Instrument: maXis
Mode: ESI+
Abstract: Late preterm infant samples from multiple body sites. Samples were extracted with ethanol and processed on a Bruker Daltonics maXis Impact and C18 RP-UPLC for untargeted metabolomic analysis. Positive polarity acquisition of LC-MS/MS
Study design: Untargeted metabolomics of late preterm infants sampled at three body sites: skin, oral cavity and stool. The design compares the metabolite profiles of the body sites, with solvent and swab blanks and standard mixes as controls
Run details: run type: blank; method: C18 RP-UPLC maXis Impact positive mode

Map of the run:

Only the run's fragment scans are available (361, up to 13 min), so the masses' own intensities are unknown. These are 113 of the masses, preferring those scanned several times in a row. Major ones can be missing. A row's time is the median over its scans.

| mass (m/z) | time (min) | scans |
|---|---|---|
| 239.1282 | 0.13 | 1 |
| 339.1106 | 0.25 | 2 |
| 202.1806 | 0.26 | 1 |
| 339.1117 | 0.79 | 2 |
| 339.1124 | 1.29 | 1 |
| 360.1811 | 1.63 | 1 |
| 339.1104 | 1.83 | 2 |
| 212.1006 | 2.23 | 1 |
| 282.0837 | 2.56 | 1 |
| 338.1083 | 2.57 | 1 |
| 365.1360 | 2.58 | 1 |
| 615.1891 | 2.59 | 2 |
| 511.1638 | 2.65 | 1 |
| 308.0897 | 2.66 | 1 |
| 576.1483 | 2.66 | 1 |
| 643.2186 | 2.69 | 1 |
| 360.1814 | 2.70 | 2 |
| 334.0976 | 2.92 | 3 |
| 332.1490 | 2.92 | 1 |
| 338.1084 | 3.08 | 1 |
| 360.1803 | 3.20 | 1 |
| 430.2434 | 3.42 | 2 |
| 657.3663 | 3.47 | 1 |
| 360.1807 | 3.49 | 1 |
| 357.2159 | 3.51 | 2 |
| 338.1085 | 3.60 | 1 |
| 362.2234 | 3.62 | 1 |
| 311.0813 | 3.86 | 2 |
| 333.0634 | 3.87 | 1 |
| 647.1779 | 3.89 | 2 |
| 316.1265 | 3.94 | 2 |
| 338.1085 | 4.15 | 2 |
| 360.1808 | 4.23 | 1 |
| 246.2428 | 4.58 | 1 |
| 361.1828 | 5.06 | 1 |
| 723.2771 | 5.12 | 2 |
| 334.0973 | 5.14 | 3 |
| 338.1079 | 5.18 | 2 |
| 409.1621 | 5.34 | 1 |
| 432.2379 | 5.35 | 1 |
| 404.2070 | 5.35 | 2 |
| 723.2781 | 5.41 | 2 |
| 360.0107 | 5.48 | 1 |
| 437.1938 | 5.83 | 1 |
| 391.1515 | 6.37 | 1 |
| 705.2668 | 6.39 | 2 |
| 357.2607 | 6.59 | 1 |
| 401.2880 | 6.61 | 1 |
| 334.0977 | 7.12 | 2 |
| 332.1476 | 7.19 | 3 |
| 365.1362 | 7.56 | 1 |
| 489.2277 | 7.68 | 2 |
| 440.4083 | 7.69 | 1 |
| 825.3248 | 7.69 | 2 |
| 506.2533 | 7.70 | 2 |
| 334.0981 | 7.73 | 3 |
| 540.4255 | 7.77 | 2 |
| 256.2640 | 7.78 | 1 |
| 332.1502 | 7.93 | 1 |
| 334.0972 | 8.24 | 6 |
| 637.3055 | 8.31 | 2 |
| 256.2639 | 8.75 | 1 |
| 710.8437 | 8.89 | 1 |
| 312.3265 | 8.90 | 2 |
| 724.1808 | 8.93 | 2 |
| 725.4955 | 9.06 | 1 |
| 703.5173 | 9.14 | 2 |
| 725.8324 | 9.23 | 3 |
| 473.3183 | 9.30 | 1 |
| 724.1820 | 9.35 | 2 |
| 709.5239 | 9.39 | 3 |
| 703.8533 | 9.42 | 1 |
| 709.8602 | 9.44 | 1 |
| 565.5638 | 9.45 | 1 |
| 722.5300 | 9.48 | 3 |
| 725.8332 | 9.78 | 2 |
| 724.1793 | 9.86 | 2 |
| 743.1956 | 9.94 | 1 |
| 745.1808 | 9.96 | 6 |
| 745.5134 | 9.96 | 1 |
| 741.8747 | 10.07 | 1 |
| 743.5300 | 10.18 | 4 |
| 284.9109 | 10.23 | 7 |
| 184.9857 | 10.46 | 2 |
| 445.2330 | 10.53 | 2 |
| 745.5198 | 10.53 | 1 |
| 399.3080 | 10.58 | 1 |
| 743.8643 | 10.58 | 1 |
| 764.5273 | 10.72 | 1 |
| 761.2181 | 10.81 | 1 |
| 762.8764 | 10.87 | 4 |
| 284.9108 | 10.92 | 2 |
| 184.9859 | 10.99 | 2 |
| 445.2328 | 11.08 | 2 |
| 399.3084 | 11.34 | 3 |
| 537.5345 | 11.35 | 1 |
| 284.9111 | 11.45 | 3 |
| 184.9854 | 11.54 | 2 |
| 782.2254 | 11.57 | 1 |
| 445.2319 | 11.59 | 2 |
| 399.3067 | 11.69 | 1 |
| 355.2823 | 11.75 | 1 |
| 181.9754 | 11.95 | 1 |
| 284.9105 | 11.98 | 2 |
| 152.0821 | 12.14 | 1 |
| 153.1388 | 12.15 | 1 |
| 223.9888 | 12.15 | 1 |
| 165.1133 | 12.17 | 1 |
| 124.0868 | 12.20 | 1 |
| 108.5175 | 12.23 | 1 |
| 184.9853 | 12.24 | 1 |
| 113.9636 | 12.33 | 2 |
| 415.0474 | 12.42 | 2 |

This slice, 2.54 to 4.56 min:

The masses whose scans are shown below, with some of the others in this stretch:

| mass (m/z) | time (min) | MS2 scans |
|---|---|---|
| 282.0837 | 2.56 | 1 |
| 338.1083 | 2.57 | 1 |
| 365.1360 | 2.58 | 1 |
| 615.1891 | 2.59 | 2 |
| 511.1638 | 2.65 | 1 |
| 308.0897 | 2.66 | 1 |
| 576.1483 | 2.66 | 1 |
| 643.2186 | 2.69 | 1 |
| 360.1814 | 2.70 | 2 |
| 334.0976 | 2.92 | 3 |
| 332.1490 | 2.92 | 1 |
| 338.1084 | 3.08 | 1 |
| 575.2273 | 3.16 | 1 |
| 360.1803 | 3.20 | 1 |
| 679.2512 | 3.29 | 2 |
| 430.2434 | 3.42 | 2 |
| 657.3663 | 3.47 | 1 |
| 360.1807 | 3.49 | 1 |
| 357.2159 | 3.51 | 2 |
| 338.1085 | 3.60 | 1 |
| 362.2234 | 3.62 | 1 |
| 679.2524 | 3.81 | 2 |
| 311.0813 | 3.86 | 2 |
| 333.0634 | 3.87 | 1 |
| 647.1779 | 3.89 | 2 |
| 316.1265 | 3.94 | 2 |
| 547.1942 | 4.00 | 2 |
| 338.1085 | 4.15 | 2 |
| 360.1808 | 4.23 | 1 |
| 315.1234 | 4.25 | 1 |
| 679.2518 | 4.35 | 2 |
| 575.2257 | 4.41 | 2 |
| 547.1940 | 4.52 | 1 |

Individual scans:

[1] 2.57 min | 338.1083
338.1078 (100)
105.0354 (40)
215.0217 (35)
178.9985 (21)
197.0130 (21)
Tentatively Diethylene glycol dibenzoate, O=C(OCCOCCOC(=O)c1ccccc1)c1ccccc1 (C18H18O5, [M+Na]+). The selected precursor is its M+1 isotope peak. Confidence 0.63.

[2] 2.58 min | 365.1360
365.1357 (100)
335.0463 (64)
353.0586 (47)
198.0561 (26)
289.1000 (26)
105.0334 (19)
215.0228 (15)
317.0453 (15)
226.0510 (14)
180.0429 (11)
The ion is C20H22NaO5+. This ion alone may not settle the call. Much of the strong signal is not assigned to this ion.

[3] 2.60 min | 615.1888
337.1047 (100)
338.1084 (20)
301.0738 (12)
Ion formula probably C26H40NaO11S2+. This ion alone may not settle the call. Confidence 0.77.

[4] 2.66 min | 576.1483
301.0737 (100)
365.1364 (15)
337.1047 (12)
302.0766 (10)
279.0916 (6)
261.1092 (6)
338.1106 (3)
Ranked ion formulas (unconfirmed): C28H27NNaO11+, score 0.20.

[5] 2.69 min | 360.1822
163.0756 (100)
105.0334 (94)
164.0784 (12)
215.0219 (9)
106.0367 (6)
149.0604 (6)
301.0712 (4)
Tentatively Di(propylene glycol) dibenzoate, CC(COCC(C)OC(=O)c1ccccc1)OC(=O)c1ccccc1 (C20H22O5, [M+NH4]+). Confidence 0.63.
Candidates for C20H22O5 [M+NH4]+, with the chance of each: Di(propylene glycol) dibenzoate, CC(COCC(C)OC(=O)c1ccccc1)OC(=O)c1ccccc1 63%; 2-(2-benzoyloxypropoxy)propyl benzoate, CC(COC(=O)c1ccccc1)OCC(C)OC(=O)c1ccccc1 14%; 2-(1-benzoyloxypropan-2-yloxy)propyl benzoate, CC(COC(=O)c1ccccc1)OC(C)COC(=O)c1ccccc1 6%; 3-(3-benzoyloxypropoxy)propyl benzoate, O=C(OCCCOCCCOC(=O)c1ccccc1)c1ccccc1 4%; not listed 13%
Assigned peaks: 105.0334 C7H5O+; 149.0604 C9H9O2+; 163.0756 C10H11O2+

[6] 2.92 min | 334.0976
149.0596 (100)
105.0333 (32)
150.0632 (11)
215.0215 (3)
No annotation.

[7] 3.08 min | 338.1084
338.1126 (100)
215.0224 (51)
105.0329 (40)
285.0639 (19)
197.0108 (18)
Ion formula probably C18H18NaO5+. The selected precursor is its M+1 isotope peak.

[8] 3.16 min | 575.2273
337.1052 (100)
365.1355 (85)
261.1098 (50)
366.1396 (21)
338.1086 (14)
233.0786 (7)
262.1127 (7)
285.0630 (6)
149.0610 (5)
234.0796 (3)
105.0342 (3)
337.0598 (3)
C31H36NaO9+; most likely C31H36O9 as [M+Na]+. No structure assigned. Confidence 0.80.
Assigned peaks: 149.0610 C9H9O2+; 285.0630 C12H13O8+

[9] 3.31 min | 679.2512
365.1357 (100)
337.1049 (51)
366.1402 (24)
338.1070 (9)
Ion formula probably C38H40NaO10+. This ion alone may not settle the call. Confidence 0.85.

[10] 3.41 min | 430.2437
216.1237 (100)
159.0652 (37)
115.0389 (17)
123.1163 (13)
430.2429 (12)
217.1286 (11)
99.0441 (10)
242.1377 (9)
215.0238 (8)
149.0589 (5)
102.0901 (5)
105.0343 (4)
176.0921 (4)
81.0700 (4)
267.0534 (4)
Likely COC(=O)CCC(=O)OCCN1C(C)(C)CC(OC(=O)CCC(=O)OC)CC1(C)C (C21H35NO8, [M+H]+). Confidence 0.77.
Candidates for C21H35NO8 [M+H]+, with the chance of each: COC(=O)CCC(=O)OCCN1C(C)(C)CC(OC(=O)CCC(=O)OC)CC1(C)C 77%; not listed 23%
Assigned peaks: 99.0441 C5H7O2+; 102.0901 C5H12NO+; 105.0343 C7H5O+; 115.0389 C5H7O3+; 123.1163 C9H15+; 149.0589 C9H9O2+; 159.0652 C7H11O4+; 176.0921 C7H14NO4+; 216.1237 C10H18NO4+; 242.1377 C12H20NO4+; 430.2429 C21H36NO8+ (precursor)

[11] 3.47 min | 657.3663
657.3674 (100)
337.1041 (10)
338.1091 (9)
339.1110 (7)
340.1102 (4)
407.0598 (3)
Tentatively HO-PEG14-OH, OCCOCCOCCOCCOCCOCCOCCOCCOCCOCCOCCOCCOCCOCCO (C28H58O15, [M+Na]+). This ion alone may not settle the call. Confidence 0.66.

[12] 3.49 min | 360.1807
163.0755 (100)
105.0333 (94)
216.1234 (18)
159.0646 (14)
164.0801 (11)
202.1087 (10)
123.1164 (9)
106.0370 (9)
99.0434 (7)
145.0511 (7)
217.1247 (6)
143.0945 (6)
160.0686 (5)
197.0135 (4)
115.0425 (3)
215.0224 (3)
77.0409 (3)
Tentatively Di(propylene glycol) dibenzoate, CC(COCC(C)OC(=O)c1ccccc1)OC(=O)c1ccccc1 (C20H22O5, [M+NH4]+). Confidence 0.60.
Candidates for C20H22O5 [M+NH4]+, with the chance of each: Di(propylene glycol) dibenzoate, CC(COCC(C)OC(=O)c1ccccc1)OC(=O)c1ccccc1 60%; 2-(2-benzoyloxypropoxy)propyl benzoate, CC(COC(=O)c1ccccc1)OCC(C)OC(=O)c1ccccc1 14%; 2-(1-benzoyloxypropan-2-yloxy)propyl benzoate, CC(COC(=O)c1ccccc1)OC(C)COC(=O)c1ccccc1 6%; 3-(3-benzoyloxypropoxy)propyl benzoate, O=C(OCCCOCCCOC(=O)c1ccccc1)c1ccccc1 4%; not listed 16%
Assigned peaks: 99.0434 C5H7O2+; 105.0333 C7H5O+; 123.1164 C9H15+; 145.0511 C6H9O4+; 159.0646 C7H11O4+; 163.0755 C10H11O2+; 202.1087 C9H16NO4+; 216.1234 C10H18NO4+

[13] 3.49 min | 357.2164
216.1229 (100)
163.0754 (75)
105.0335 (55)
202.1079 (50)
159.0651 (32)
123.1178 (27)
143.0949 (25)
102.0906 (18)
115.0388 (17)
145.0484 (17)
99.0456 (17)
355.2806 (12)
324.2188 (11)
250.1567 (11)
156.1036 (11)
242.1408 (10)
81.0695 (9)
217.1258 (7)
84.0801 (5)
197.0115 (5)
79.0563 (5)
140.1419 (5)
By mass alone: 123.1178 C9H15+, 84.0801 C5H10N+.

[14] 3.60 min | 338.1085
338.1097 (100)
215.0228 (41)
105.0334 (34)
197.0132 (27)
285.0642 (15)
Ion formula probably C18H18NaO5+. The selected precursor is its M+1 isotope peak.

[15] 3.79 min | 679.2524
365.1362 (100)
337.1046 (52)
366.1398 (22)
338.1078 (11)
Ion formula probably C38H40NaO10+. This ion alone may not settle the call. Confidence 0.66.

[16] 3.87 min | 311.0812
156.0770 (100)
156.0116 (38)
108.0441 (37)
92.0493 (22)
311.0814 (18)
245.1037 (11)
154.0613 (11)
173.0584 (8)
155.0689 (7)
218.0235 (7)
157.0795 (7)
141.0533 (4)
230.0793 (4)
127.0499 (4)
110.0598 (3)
Likely Sulfadimethoxine, COc1cc(NS(=O)(=O)c2ccc(N)cc2)nc(OC)n1 (C12H14N4O4S, [M+H]+). Confidence 0.79.
Candidates for C12H14N4O4S [M+H]+, with the chance of each: Sulfadimethoxine, COc1cc(NS(=O)(=O)c2ccc(N)cc2)nc(OC)n1 79%; sulphamoprine, COc1cc(OC)nc(NS(=O)(=O)c2ccc(N)cc2)n1 9%; Sulfadoxine, COc1ncnc(NS(=O)(=O)c2ccc(N)cc2)c1OC 5%; not listed 7%
Assigned peaks: 92.0493 C6H6N+; 108.0441 C6H6NO+; 154.0613 C6H8N3O2+; 156.0116 C6H6NO2S+; 156.0770 C6H10N3O2+; 218.0235 C6H8N3O4S+; 245.1037 C12H13N4O2+; 311.0814 C12H15N4O4S+ (precursor)

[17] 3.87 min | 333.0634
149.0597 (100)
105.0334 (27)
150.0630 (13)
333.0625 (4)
Appears at about the same time as scan 16, and together they fit one molecule, C12H14N4O4S, as [M+H]+ there and [M+Na]+ here. Likely Sulfadimethoxine, COc1cc(NS(=O)(=O)c2ccc(N)cc2)nc(OC)n1 (C12H14N4O4S, [M+Na]+). Confidence 0.74. Class: Benzene and substituted derivatives. This ion alone may not settle the call.
Assigned peaks: 105.0334 C7H5O+; 149.0597 C9H9O2+; 333.0625 C12H14N4NaO4S+ (precursor)

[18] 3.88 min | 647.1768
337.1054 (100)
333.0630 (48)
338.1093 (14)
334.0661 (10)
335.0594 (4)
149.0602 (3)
Ranked ion formulas (unconfirmed): C34H31O13+, score 0.14.

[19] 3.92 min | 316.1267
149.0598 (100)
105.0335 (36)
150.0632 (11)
Likely Diethylene glycol dibenzoate, O=C(OCCOCCOC(=O)c1ccccc1)c1ccccc1 (C18H18O5, [M+H]+). The selected precursor is its M+1 isotope peak. Confidence 0.78.

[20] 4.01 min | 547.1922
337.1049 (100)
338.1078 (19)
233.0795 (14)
Ranked ion formulas (unconfirmed): C26H31N2O11+, score 0.10.

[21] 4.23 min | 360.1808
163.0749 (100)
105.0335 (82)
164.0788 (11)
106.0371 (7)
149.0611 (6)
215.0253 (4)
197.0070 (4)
Tentatively Di(propylene glycol) dibenzoate, CC(COCC(C)OC(=O)c1ccccc1)OC(=O)c1ccccc1 (C20H22O5, [M+NH4]+). Confidence 0.63.
Candidates for C20H22O5 [M+NH4]+, with the chance of each: Di(propylene glycol) dibenzoate, CC(COCC(C)OC(=O)c1ccccc1)OC(=O)c1ccccc1 63%; 2-(2-benzoyloxypropoxy)propyl benzoate, CC(COC(=O)c1ccccc1)OCC(C)OC(=O)c1ccccc1 14%; 2-(1-benzoyloxypropan-2-yloxy)propyl benzoate, CC(COC(=O)c1ccccc1)OC(C)COC(=O)c1ccccc1 6%; 3-(3-benzoyloxypropoxy)propyl benzoate, O=C(OCCCOCCCOC(=O)c1ccccc1)c1ccccc1 4%; not listed 13%
Assigned peaks: 105.0335 C7H5O+; 149.0611 C9H9O2+; 163.0749 C10H11O2+

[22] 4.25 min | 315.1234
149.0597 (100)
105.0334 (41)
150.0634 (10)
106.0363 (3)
Tentatively Diethylene glycol dibenzoate, O=C(OCCOCCOC(=O)c1ccccc1)c1ccccc1 (C18H18O5, [M+H]+). Confidence 0.56.
Candidates for C18H18O5 [M+H]+, with the chance of each: Diethylene glycol dibenzoate, O=C(OCCOCCOC(=O)c1ccccc1)c1ccccc1 56%; not listed 44%
Assigned peaks: 105.0334 C7H5O+; 149.0597 C9H9O2+

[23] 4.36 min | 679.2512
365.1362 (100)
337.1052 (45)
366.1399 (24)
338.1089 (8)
Ranked ion formulas (unconfirmed): C40H39O10+, score 0.13.

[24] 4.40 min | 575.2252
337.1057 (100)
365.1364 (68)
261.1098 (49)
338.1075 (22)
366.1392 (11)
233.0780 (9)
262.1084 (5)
C31H36NaO9+; most likely C31H36O9 as [M+Na]+. No structure assigned. Confidence 0.80.
Assigned peaks: 233.0780 C11H14NaO4+

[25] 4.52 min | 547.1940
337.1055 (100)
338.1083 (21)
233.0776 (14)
Ranked ion formulas (unconfirmed): C26H31N2O11+, score 0.10.

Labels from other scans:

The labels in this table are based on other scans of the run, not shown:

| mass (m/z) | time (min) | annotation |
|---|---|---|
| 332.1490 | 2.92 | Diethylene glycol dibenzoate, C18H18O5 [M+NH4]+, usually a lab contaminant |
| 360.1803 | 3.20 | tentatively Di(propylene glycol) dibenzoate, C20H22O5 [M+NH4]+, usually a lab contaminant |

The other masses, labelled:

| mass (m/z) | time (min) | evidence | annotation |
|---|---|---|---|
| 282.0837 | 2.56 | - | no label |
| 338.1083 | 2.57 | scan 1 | perhaps an isotope peak of C18H18NaO5+ |
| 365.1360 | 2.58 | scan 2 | probably C20H22NaO5+ (the spectrum may be mixed) |
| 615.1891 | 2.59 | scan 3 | tentatively C26H40NaO11S2+ |
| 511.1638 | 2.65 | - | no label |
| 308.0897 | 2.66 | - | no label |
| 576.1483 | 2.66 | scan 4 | no label |
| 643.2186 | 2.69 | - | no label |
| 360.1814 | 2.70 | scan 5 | tentatively Di(propylene glycol) dibenzoate, C20H22O5 [M+NH4]+, usually a lab contaminant |
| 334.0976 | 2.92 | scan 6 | no label |
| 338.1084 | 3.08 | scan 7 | perhaps an isotope peak of C18H18NaO5+ |
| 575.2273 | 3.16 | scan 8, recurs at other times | probably C31H36O9 [M+Na]+ (perhaps background, or a peak's tail) |
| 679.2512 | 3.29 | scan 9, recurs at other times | tentatively C38H40NaO10+ (perhaps background, or a peak's tail) |
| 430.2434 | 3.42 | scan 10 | likely COC(=O)CCC(=O)OCCN1C(C)(C)CC(OC(=O)CCC(=O)OC)CC1(C)C, C21H35NO8 [M+H]+, usually a lab contaminant |
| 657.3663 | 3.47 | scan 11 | tentatively HO-PEG14-OH, C28H58O15 [M+Na]+, usually a lab contaminant |
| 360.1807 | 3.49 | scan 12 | tentatively Di(propylene glycol) dibenzoate, C20H22O5 [M+NH4]+, usually a lab contaminant |
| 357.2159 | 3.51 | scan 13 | no label |
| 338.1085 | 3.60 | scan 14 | perhaps an isotope peak of C18H18NaO5+ |
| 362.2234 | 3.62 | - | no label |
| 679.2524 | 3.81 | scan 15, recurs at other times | tentatively C38H40NaO10+ (perhaps background, or a peak's tail) |
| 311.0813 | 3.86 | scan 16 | likely Sulfadimethoxine, C12H14N4O4S [M+H]+, often an added standard |
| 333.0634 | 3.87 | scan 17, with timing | probably [M+Na]+ of the molecule that gives 311.0813 (likely Sulfadimethoxine), often an added standard |
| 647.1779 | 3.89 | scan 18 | no label |
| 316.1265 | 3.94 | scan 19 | perhaps an isotope peak of C18H19O5+ |
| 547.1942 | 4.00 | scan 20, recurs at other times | no label (perhaps background, or a peak's tail) |
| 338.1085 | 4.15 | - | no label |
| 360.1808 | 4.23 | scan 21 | tentatively Di(propylene glycol) dibenzoate, C20H22O5 [M+NH4]+, usually a lab contaminant |
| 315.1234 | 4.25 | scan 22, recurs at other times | tentatively Diethylene glycol dibenzoate, C18H18O5 [M+H]+, usually a lab contaminant (perhaps background, or a peak's tail) |
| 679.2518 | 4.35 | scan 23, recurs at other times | no label (perhaps background, or a peak's tail) |
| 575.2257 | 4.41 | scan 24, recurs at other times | probably C31H36O9 [M+Na]+ (perhaps background, or a peak's tail) |
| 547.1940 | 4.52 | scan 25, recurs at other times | no label (perhaps background, or a peak's tail) |

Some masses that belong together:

- At 3.86 min, 2 masses probably come from one molecule, likely Sulfadimethoxine (C12H14N4O4S), often an added standard: 311.0813 [M+H]+ and 333.0634 [M+Na]+.